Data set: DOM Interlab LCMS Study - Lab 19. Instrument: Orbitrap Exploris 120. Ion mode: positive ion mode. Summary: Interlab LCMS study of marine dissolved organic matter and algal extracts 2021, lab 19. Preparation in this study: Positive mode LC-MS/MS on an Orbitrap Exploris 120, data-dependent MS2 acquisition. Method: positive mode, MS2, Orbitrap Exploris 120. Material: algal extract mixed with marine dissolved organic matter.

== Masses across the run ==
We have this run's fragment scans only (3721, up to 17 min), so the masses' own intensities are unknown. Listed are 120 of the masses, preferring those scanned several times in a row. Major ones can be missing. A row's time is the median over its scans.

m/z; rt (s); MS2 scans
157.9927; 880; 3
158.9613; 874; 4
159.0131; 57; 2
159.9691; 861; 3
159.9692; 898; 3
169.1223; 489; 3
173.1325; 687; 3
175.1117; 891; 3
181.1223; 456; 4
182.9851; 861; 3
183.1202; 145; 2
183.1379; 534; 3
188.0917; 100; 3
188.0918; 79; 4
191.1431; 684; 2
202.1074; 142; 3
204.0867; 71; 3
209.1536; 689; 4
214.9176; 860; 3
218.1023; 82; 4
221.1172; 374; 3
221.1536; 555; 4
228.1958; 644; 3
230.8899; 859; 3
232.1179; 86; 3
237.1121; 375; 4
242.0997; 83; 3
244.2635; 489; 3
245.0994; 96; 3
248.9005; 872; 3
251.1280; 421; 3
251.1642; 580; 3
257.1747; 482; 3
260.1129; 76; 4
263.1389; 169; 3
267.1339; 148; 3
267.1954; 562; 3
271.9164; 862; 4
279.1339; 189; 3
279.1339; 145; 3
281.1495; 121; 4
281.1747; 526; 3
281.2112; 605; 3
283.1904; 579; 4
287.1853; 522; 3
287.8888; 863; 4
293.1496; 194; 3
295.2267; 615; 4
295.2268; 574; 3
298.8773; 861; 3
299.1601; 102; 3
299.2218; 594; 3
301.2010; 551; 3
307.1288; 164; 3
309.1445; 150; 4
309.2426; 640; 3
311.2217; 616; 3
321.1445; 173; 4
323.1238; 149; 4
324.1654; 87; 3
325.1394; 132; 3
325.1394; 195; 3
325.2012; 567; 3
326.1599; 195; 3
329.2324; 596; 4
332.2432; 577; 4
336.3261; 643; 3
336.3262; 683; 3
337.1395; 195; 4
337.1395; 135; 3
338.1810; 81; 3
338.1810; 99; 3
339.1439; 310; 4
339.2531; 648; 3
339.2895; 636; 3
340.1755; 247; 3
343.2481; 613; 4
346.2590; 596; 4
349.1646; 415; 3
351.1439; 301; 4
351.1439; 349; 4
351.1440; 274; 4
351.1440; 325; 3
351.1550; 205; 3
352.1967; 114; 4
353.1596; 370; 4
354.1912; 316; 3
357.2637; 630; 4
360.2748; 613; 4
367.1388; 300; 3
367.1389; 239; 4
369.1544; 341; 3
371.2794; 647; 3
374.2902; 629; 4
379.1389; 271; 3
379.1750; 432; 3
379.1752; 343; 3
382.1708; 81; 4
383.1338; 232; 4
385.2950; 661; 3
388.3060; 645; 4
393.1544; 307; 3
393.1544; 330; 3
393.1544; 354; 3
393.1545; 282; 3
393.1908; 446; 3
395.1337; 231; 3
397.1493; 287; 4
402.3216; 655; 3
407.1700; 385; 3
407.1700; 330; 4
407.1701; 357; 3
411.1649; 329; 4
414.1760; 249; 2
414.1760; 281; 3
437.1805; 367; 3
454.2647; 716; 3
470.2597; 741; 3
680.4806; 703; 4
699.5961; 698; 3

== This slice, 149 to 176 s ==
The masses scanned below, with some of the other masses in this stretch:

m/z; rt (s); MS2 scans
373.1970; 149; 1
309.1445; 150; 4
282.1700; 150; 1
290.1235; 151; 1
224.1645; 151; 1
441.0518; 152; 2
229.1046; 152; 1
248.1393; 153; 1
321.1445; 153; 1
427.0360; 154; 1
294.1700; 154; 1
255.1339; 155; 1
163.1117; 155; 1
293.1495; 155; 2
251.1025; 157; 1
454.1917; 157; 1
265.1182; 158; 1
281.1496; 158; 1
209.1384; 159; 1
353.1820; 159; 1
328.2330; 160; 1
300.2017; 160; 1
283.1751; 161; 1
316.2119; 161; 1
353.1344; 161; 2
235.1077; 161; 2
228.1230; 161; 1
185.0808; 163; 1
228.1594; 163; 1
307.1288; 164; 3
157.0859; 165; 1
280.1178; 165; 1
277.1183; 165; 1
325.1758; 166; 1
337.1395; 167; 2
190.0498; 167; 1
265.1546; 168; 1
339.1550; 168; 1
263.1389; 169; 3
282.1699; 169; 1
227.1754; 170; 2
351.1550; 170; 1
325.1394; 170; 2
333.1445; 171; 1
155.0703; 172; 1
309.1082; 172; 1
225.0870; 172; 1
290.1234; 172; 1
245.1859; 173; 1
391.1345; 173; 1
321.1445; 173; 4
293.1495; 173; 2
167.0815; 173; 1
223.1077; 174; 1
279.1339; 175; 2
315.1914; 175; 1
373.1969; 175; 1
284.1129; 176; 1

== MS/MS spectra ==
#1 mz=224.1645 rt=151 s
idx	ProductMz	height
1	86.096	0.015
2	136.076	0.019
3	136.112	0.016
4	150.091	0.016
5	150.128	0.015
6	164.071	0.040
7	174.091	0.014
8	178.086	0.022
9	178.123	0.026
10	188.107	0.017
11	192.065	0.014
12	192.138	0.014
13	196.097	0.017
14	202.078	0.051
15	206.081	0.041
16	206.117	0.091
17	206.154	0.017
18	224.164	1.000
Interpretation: Best ion formula, uncertain: C13H22NO2+. The call may need more than this one scan.

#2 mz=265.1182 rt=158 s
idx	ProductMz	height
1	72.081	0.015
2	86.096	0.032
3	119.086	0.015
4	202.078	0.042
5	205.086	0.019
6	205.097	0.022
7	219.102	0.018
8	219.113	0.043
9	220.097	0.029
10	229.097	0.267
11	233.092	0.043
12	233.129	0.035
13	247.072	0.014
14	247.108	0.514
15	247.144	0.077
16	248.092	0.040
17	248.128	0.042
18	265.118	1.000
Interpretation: Ion formula C13H17N2O4+; adduct and structure open.
Peak assignments:
- 265.118: C13H17N2O4+ precursor
- 248.092: C13H14NO4+ loss of NH3
- 247.108: C13H15N2O3+ loss of H2O
- 233.092: C12H13N2O3+ loss of CH4O
- 229.097: C13H13N2O2+ loss of 2 H2O
- 220.097: C12H14NO3+ loss of CH3NO
- 219.113: C12H15N2O2+ loss of CH2O2
- 205.097: C11H13N2O2+ loss of C2H4O2
- 86.096: C5H12N+

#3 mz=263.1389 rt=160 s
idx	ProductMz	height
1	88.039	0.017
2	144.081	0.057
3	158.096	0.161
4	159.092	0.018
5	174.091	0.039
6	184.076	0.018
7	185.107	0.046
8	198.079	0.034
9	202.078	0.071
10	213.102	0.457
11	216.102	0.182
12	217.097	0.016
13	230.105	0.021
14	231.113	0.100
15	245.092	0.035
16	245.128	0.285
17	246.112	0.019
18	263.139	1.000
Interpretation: Ion formula C14H19N2O3+; adduct and structure open.
Peak assignments:
- 263.139: C14H19N2O3+ precursor
- 246.112: C14H16NO3+ loss of NH3
- 245.128: C14H17N2O2+ loss of H2O
- 231.113: C13H15N2O2+ loss of CH4O
- 216.102: C13H14NO2+ loss of CH5NO
- 213.102: C13H13N2O+
- 185.107: C12H13N2+ loss of C2H6O3
- 184.076: C12H10NO+
- 174.091: C11H12NO+ loss of C3H7NO2
- 158.096: C11H12N+
- 144.081: C10H10N+

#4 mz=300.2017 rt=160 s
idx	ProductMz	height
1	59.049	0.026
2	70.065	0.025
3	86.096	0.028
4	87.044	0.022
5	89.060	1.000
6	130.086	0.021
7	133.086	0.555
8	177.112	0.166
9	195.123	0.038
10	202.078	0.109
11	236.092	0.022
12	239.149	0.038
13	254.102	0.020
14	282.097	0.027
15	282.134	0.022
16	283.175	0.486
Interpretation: [M+NH4]+ of C12H26O7: Hexaethylene glycol, OCCOCCOCCOCCOCCOCCO.
Structure candidates for C12H26O7 [M+NH4]+, most likely first:
- Hexaethylene glycol, OCCOCCOCCOCCOCCOCCO: 0.94
- none of these: 0.06
Peak assignments:
- 283.175: C12H27O7+ loss of NH3
- 133.086: C6H13O3+ (*CCOCCOCCO)
- 89.060: C4H9O2+ (*CCOCCO)

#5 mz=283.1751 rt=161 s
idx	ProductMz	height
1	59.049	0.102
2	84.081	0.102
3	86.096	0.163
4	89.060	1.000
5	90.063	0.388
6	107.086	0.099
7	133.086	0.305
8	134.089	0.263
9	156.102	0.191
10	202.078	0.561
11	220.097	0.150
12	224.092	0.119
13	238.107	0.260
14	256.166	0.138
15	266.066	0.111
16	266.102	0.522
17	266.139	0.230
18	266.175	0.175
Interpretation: Comes out with scan 4, and together they fit one molecule, C12H26O7, as [M+NH4]+ there and [M+H]+ here. Without that clue: Fragments with one fitting formula: 156.102 C8H14NO2+, 133.086 C6H13O3+, 89.060 C4H9O2+, 86.096 C5H12N+, 84.081 C5H10N+, 59.049 C3H7O+.

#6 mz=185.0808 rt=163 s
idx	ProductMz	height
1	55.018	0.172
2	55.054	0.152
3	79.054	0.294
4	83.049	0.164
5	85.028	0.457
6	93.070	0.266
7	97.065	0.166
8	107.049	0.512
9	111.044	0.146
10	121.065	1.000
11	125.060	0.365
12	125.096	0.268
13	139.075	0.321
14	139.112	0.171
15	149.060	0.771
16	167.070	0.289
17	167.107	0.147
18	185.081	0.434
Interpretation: Ion formula C9H13O4+; adduct and structure open.
Peak assignments:
- 185.081: C9H13O4+ precursor
- 167.070: C9H11O3+ loss of H2O
- 149.060: C9H9O2+ loss of 2 H2O
- 139.075: C8H11O2+ loss of CH2O2
- 125.060: C7H9O2+ loss of C2H4O2
- 121.065: C8H9O+ loss of CH2O2 + H2O
- 111.044: C6H7O2+ loss of C3H6O2
- 107.049: C7H7O+ loss of C2H6O3
- 97.065: C6H9O+ loss of C3H4O3
- 93.070: C7H9+ loss of C2H4O4
- 85.028: C4H5O2+
- 83.049: C5H7O+
- 79.054: C6H7+
- 55.054: C4H7+
- 55.018: C3H3O+

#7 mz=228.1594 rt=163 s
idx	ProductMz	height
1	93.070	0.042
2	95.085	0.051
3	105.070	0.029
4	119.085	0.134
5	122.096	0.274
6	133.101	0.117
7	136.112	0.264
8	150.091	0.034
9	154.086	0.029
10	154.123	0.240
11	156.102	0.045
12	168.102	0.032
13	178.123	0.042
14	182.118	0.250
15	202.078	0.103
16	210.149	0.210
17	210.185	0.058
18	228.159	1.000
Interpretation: C12H22NO3+; most likely C12H21NO3 as [M+H]+. No structure assigned.
Peak assignments:
- 228.159: C12H22NO3+ precursor
- 210.149: C12H20NO2+ loss of H2O
- 182.118: C10H16NO2+ loss of C2H6O
- 178.123: C11H16NO+
- 168.102: C9H14NO2+ loss of C3H8O
- 156.102: C8H14NO2+ loss of C4H8O
- 154.123: C9H16NO+ loss of C3H6O2
- 154.086: C8H12NO2+ loss of C4H10O
- 150.091: C9H12NO+
- 136.112: C9H14N+ loss of C3H8O3
- 133.101: C10H13+
- 122.096: C8H12N+
- 119.085: C9H11+
- 105.070: C8H9+
- 95.085: C7H11+
- 93.070: C7H9+

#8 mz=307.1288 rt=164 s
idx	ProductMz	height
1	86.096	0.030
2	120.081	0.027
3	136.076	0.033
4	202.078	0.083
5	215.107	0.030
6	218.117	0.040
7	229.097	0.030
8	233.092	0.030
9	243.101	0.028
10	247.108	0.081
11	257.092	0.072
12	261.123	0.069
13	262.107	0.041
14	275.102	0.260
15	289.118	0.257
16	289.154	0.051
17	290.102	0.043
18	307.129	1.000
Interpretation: Ion formula C15H19N2O5+; adduct and structure open.
Peak assignments:
- 307.129: C15H19N2O5+ precursor
- 290.102: C15H16NO5+ loss of NH3
- 289.118: C15H17N2O4+ loss of H2O
- 275.102: C14H15N2O4+ loss of CH4O
- 262.107: C14H16NO4+ loss of CH3NO
- 261.123: C14H17N2O3+ loss of CH2O2
- 257.092: C14H13N2O3+
- 247.108: C13H15N2O3+ loss of C2H4O2
- 233.092: C12H13N2O3+ loss of C3H6O2
- 229.097: C13H13N2O2+ loss of C2H6O3
- 218.117: C13H16NO2+ loss of C2H3NO3
- 215.107: C14H15O2+ loss of CH4N2O3
- 136.076: C8H10NO+
- 120.081: C8H10N+
- 86.096: C5H12N+

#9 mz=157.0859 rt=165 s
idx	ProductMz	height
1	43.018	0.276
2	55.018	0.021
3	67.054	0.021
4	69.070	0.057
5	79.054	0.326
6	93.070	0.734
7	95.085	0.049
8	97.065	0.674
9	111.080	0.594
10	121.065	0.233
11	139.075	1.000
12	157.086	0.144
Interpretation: Ion formula C8H13O3+; adduct and structure open.
Peak assignments:
- 157.086: C8H13O3+ precursor
- 139.075: C8H11O2+ loss of H2O
- 121.065: C8H9O+ loss of 2 H2O
- 111.080: C7H11O+ loss of CH2O2
- 97.065: C6H9O+ loss of C2H4O2
- 95.085: C7H11+ loss of CH2O3
- 93.070: C7H9+ loss of CH2O2 + H2O
- 79.054: C6H7+ loss of C2H6O3
- 69.070: C5H9+ loss of C3H4O3
- 43.018: C2H3O+

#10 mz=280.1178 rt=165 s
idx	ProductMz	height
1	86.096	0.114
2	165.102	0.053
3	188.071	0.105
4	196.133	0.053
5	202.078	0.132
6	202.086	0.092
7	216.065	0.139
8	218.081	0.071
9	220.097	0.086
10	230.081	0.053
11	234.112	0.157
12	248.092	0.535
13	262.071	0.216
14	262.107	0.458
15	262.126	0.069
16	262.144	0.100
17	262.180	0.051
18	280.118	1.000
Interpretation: Ion formula C14H18NO5+; adduct and structure open.
Peak assignments:
- 280.118: C14H18NO5+ precursor
- 262.107: C14H16NO4+ loss of H2O
- 248.092: C13H14NO4+ loss of CH4O
- 234.112: C13H16NO3+ loss of CH2O2
- 230.081: C13H12NO3+
- 220.097: C12H14NO3+ loss of C2H4O2
- 218.081: C12H12NO3+ loss of C2H6O2
- 216.065: C12H10NO3+
- 196.133: C11H18NO2+ loss of C3O3
- 188.071: C11H10NO2+ loss of C3H8O3
- 86.096: C5H12N+

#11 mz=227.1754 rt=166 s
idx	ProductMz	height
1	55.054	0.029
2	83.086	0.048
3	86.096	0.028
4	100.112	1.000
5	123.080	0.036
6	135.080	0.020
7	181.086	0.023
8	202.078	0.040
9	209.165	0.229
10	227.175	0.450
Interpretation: Ion formula C12H23N2O2+; adduct and structure open.
Peak assignments:
- 227.175: C12H23N2O2+ precursor
- 209.165: C12H21N2O+ loss of H2O
- 100.112: C6H14N+
- 83.086: C6H11+

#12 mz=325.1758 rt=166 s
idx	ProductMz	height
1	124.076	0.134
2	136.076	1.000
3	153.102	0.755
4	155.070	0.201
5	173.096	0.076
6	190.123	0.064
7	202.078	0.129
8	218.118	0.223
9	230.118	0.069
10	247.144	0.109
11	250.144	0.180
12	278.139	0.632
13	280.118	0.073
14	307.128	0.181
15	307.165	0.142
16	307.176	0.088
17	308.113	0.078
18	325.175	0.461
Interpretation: Ion formula C16H25N2O5+; adduct and structure open.
Peak assignments:
- 325.175: C16H25N2O5+ precursor
- 307.165: C16H23N2O4+ loss of H2O
- 280.118: C14H18NO5+ loss of C2H7N
- 278.139: C15H20NO4+ loss of CH5NO
- 250.144: C14H20NO3+ loss of C2H5NO2
- 247.144: C14H19N2O2+ loss of C2H6O3
- 230.118: C14H16NO2+
- 218.118: C13H16NO2+
- 190.123: C12H16NO+
- 173.096: C12H13O+
- 155.070: C8H11O3+
- 153.102: C8H13N2O+
- 136.076: C8H10NO+
- 124.076: C7H10NO+

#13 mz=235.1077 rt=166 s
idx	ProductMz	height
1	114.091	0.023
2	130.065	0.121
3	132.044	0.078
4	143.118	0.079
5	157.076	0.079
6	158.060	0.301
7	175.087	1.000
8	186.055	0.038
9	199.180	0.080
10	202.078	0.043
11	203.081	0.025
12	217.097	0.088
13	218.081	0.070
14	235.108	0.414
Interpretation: Ion formula C12H15N2O3+; adduct and structure open.
Peak assignments:
- 235.108: C12H15N2O3+ precursor
- 218.081: C12H12NO3+ loss of NH3
- 217.097: C12H13N2O2+ loss of H2O
- 175.087: C10H11N2O+ loss of C2H4O2
- 158.060: C10H8NO+ loss of C2H7NO2
- 157.076: C10H9N2+ loss of C2H6O3
- 132.044: C8H6NO+
- 130.065: C9H8N+

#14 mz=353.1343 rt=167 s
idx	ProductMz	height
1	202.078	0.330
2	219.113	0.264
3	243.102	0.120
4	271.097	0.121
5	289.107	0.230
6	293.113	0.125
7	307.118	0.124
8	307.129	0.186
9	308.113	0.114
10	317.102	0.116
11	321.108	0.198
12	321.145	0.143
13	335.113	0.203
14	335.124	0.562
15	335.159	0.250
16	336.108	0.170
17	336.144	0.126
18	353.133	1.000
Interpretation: Best ion formula, uncertain: C16H21N2O7+. This scan alone may not settle the call.
Peak assignments:
- 353.133: C16H21N2O7+ precursor
- 336.108: C16H18NO7+ loss of NH3
- 335.124: C16H19N2O6+ loss of H2O
- 321.108: C15H17N2O6+ loss of CH4O
- 308.113: C15H18NO6+ loss of CH3NO
- 307.129: C15H19N2O5+ loss of CH2O2
- 293.113: C14H17N2O5+ loss of C2H4O2
- 243.102: C15H15O3+
- 219.113: C12H15N2O2+

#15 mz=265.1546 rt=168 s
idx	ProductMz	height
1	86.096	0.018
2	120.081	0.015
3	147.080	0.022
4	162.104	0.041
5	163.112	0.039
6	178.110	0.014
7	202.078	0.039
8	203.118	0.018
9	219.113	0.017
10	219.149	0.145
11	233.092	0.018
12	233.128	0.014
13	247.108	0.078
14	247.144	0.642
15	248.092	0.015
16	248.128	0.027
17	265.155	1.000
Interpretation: Ion formula C14H21N2O3+; adduct and structure open.
Peak assignments:
- 265.155: C14H21N2O3+ precursor
- 248.128: C14H18NO3+ loss of NH3
- 247.144: C14H19N2O2+ loss of H2O
- 219.149: C13H19N2O+ loss of CH2O2
- 163.112: C11H15O+

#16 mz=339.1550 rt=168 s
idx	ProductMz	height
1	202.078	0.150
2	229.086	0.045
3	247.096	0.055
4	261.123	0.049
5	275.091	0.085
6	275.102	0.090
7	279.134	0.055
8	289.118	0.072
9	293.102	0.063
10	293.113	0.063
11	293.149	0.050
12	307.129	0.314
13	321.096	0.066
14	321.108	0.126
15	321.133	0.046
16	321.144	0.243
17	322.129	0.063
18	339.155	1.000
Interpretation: Ion formula C16H23N2O6+; adduct and structure open. Another ion of the same compound would help confirm this.
Peak assignments:
- 339.155: C16H23N2O6+ precursor
- 322.129: C16H20NO6+ loss of NH3
- 321.144: C16H21N2O5+ loss of H2O
- 307.129: C15H19N2O5+ loss of CH4O
- 293.149: C15H21N2O4+ loss of CH2O2
- 293.113: C14H17N2O5+ loss of C2H6O
- 293.102: C15H17O6+ loss of CH6N2
- 289.118: C15H17N2O4+
- 279.134: C14H19N2O4+ loss of C2H4O2
- 275.102: C14H15N2O4+
- 275.091: C15H15O5+
- 261.123: C14H17N2O3+ loss of C2H6O3
- 247.096: C14H15O4+ loss of C2H8N2O2
- 229.086: C14H13O3+

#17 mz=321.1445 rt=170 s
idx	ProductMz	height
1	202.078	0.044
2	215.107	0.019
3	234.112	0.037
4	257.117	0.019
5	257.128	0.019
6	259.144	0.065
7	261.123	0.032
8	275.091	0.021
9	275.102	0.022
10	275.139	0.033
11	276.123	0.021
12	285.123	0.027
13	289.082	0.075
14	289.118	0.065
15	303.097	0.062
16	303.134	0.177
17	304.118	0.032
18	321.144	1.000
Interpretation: Ion formula C16H21N2O5+; adduct and structure open.
Peak assignments:
- 321.144: C16H21N2O5+ precursor
- 304.118: C16H18NO5+ loss of NH3
- 303.134: C16H19N2O4+ loss of H2O
- 289.118: C15H17N2O4+ loss of CH4O
- 285.123: C16H17N2O3+ loss of 2 H2O
- 276.123: C15H18NO4+ loss of CH3NO
- 275.139: C15H19N2O3+ loss of CH2O2
- 275.102: C14H15N2O4+ loss of C2H6O
- 275.091: C15H15O5+ loss of CH6N2
- 261.123: C14H17N2O3+ loss of C2H4O2
- 259.144: C15H19N2O2+ loss of CH2O3
- 257.128: C15H17N2O2+ loss of CH2O2 + H2O
- 234.112: C13H16NO3+ loss of C3H5NO2
- 215.107: C14H15O2+

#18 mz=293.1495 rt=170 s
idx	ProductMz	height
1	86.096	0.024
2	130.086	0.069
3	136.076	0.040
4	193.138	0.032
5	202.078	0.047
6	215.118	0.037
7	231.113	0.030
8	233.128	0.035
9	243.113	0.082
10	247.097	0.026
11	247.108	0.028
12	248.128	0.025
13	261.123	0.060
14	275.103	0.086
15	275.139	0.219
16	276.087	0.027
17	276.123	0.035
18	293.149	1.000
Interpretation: Ion formula C15H21N2O4+; adduct and structure open. Possibly formed in the source.
Peak assignments:
- 293.149: C15H21N2O4+ precursor
- 276.123: C15H18NO4+ loss of NH3
- 275.139: C15H19N2O3+ loss of H2O
- 261.123: C14H17N2O3+ loss of CH4O
- 248.128: C14H18NO3+ loss of CH3NO
- 247.108: C13H15N2O3+ loss of C2H6O
- 247.097: C14H15O4+ loss of CH6N2
- 243.113: C14H15N2O2+
- 233.128: C13H17N2O2+ loss of C2H4O2
- 231.113: C13H15N2O2+ loss of C2H6O2
- 215.118: C13H15N2O+ loss of C2H6O3
- 136.076: C8H10NO+
- 130.086: C6H12NO2+
- 86.096: C5H12N+

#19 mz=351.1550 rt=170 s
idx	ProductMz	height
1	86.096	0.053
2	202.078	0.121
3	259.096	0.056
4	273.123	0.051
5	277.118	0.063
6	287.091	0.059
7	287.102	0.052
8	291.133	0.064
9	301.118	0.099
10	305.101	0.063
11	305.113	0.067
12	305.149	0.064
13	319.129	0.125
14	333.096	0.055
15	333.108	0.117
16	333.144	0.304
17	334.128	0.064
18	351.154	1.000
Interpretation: Ion formula C17H23N2O6+; adduct and structure open.
Peak assignments:
- 351.154: C17H23N2O6+ precursor
- 334.128: C17H20NO6+ loss of NH3
- 333.144: C17H21N2O5+ loss of H2O
- 319.129: C16H19N2O5+ loss of CH4O
- 305.149: C16H21N2O4+ loss of CH2O2
- 305.113: C15H17N2O5+ loss of C2H6O
- 305.101: C16H17O6+ loss of CH6N2
- 301.118: C16H17N2O4+
- 291.133: C15H19N2O4+ loss of C2H4O2
- 287.102: C15H15N2O4+
- 287.091: C16H15O5+
- 277.118: C14H17N2O4+ loss of C3H6O2
- 273.123: C15H17N2O3+ loss of C2H6O3
- 259.096: C15H15O4+ loss of C2H8N2O2
- 86.096: C5H12N+

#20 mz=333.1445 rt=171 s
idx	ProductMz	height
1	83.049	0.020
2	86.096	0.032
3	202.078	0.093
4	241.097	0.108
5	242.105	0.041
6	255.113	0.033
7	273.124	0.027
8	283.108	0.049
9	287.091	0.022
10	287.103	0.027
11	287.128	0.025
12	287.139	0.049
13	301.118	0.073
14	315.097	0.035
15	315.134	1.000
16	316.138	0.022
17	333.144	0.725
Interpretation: Ion formula C17H21N2O5+; adduct and structure open.
Peak assignments:
- 333.144: C17H21N2O5+ precursor
- 315.134: C17H19N2O4+ loss of H2O
- 301.118: C16H17N2O4+ loss of CH4O
- 287.139: C16H19N2O3+ loss of CH2O2
- 283.108: C16H15N2O3+
- 241.097: C14H13N2O2+ loss of C3H8O3

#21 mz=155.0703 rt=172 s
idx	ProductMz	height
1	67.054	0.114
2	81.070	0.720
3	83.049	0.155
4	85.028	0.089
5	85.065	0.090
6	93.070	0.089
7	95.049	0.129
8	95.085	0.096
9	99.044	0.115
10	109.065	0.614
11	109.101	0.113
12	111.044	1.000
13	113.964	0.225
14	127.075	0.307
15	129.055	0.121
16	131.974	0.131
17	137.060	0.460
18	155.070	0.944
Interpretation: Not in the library, but it fragments like 2-(hydroxymethyl)benzoic acid (O=C(O)c1ccccc1CO) offset by +2.0157 = +H2. Formula C8H10O3, [M+H]+. The scaffold is a hypothesis.
Peak assignments:
- 155.070: C8H11O3+ precursor
- 137.060: C8H9O2+ loss of H2O
- 127.075: C7H11O2+ loss of CO
- 111.044: C6H7O2+ loss of C2H4O
- 109.065: C7H9O+ loss of CH2O2
- 99.044: C5H7O2+ loss of C3H4O
- 95.049: C6H7O+ loss of C2H4O2
- 93.070: C7H9+ loss of CH2O3
- 85.065: C5H9O+ loss of C3H2O2
- 85.028: C4H5O2+ loss of C4H6O
- 83.049: C5H7O+ loss of C3H4O2
- 81.070: C6H9+ loss of C2H2O3
- 67.054: C5H7+ loss of C3H4O3

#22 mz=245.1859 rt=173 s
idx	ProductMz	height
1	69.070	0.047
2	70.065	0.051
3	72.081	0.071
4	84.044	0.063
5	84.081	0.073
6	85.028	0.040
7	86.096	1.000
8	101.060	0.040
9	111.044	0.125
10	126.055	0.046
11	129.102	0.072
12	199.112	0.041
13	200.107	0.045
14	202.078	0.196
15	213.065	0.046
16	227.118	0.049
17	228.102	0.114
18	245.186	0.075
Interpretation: C12H25N2O3+; most likely C12H24N2O3 as [M+H]+. No structure assigned. Likely class: Carboxylic acids and derivatives.
Peak assignments:
- 245.186: C12H25N2O3+ precursor
- 129.102: C6H13N2O+
- 126.055: C6H8NO2+
- 111.044: C6H7O2+
- 86.096: C5H12N+
- 84.081: C5H10N+
- 84.044: C4H6NO+
- 72.081: C4H10N+
- 70.065: C4H8N+
- 69.070: C5H9+

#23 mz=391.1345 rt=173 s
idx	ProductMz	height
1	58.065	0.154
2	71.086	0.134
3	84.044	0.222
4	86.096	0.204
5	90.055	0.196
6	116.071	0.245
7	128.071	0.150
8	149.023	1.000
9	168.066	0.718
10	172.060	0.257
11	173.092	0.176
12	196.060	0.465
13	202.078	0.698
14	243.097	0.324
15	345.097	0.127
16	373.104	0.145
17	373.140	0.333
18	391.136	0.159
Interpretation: Fragments with one fitting formula: 173.092 C7H13N2O3+, 172.060 C7H10NO4+, 168.066 C8H10NO3+, 128.071 C6H10NO2+, 116.071 C5H10NO2+, 90.055 C3H8NO2+, 86.096 C5H12N+, 84.044 C4H6NO+, 71.086 C5H11+, 58.065 C3H8N+.

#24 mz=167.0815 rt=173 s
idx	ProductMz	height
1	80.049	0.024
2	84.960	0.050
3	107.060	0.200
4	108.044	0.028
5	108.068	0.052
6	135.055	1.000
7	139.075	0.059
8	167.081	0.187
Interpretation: C8H11N2O2+; most likely C8H10N2O2 as [M+H]+. No structure assigned.
Peak assignments:
- 167.081: C8H11N2O2+ precursor
- 135.055: C7H7N2O+ loss of CH4O
- 107.060: C6H7N2+ loss of C2H4O2

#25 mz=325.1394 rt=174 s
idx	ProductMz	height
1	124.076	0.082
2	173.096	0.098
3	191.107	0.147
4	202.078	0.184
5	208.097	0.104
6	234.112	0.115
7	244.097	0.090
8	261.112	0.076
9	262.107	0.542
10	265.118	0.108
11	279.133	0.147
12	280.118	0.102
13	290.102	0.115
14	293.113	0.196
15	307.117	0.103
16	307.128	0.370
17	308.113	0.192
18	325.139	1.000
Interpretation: Ion formula C15H21N2O6+; adduct and structure open.
Peak assignments:
- 325.139: C15H21N2O6+ precursor
- 308.113: C15H18NO6+ loss of NH3
- 307.128: C15H19N2O5+ loss of H2O
- 293.113: C14H17N2O5+ loss of CH4O
- 290.102: C15H16NO5+ loss of H2O + NH3
- 280.118: C14H18NO5+ loss of CH3NO
- 279.133: C14H19N2O4+ loss of CH2O2
- 265.118: C13H17N2O4+ loss of C2H4O2
- 262.107: C14H16NO4+ loss of CH5NO2
- 244.097: C14H14NO3+
- 234.112: C13H16NO3+ loss of C2H5NO3
- 208.097: C11H14NO3+
- 191.107: C12H15O2+
- 173.096: C12H13O+
- 124.076: C7H10NO+

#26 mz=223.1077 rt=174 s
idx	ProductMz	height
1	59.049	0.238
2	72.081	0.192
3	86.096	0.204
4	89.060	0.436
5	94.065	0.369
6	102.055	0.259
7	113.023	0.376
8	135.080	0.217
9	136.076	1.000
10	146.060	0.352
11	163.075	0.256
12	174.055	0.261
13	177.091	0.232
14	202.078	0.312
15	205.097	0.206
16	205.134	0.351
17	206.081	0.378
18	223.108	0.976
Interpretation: C11H15N2O3+; most likely C11H14N2O3 as [M+H]+. No structure assigned.
Structure candidates for C11H14N2O3 [M+H]+, most likely first:
- methyl 2-amino-4-(2-aminophenyl)-4-oxobutanoate, COC(=O)C(N)CC(=O)c1ccccc1N (in silico): 0.22
- none of these: 0.78
Peak assignments:
- 223.108: C11H15N2O3+ precursor
- 206.081: C11H12NO3+ loss of NH3
- 205.097: C11H13N2O2+ loss of H2O
- 174.055: C10H8NO2+
- 163.075: C10H11O2+ loss of CH4N2O
- 146.060: C9H8NO+ loss of C2H7NO2
- 136.076: C8H10NO+ loss of C3H5NO2
- 135.080: C9H11O+ loss of C2H4N2O2
- 113.023: C5H5O3+
- 102.055: C4H8NO2+
- 94.065: C6H8N+
- 86.096: C5H12N+
- 72.081: C4H10N+
- 59.049: C3H7O+

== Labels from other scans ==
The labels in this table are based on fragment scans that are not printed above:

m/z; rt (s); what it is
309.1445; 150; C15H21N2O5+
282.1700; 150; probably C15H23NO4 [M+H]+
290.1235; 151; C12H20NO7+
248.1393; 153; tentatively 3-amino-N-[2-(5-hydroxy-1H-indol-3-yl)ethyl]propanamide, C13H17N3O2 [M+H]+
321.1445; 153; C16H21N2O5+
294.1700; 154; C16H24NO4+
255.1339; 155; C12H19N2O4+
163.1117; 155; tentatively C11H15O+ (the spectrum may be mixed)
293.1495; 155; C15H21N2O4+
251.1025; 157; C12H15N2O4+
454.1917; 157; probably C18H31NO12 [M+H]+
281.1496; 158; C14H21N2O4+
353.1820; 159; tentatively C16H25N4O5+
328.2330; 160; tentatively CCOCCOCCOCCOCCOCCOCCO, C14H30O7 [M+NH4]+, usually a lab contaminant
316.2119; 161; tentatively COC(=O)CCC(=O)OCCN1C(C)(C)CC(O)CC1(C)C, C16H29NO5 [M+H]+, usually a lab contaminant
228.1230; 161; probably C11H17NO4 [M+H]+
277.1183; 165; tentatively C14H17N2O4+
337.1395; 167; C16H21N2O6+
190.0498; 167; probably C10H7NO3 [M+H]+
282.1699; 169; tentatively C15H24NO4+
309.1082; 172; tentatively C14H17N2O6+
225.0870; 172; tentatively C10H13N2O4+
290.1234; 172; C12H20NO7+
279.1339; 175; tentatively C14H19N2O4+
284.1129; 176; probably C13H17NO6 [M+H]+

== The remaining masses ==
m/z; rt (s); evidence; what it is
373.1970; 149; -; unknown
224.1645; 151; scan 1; tentatively C13H22NO2+
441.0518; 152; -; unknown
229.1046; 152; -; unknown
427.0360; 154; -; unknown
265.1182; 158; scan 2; C13H17N2O4+
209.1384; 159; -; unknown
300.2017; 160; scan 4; Hexaethylene glycol, C12H26O7 [M+NH4]+, usually a lab contaminant
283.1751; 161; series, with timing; probably [M+H]+ of the molecule that gives 300.2017 (Hexaethylene glycol), usually a lab contaminant
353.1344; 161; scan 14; tentatively C16H21N2O7+
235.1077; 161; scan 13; C12H15N2O3+
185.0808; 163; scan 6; C9H13O4+
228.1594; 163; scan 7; probably C12H21NO3 [M+H]+
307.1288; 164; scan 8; C15H19N2O5+
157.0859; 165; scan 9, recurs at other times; C8H13O3+ (perhaps background, or a peak's tail)
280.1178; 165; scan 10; C14H18NO5+
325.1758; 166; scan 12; C16H25N2O5+
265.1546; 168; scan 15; C14H21N2O3+
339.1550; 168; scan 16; probably C16H23N2O6+
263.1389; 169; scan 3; C14H19N2O3+
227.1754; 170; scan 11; C12H23N2O2+
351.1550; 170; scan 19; C17H23N2O6+
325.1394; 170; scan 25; C15H21N2O6+
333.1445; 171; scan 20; C17H21N2O5+
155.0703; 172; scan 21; probably C8H10O3 [M+H]+
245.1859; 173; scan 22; probably C12H24N2O3 [M+H]+
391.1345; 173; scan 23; unknown
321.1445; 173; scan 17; C16H21N2O5+
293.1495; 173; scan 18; C15H21N2O4+
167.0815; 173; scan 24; probably C8H10N2O2 [M+H]+
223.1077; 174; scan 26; probably C11H14N2O3 [M+H]+
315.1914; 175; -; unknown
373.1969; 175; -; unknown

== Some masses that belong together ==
- At 160 s, 2 masses probably come from one molecule, Hexaethylene glycol (C12H26O7), usually a lab contaminant: 300.2017 [M+NH4]+ and 283.1751 [M+H]+.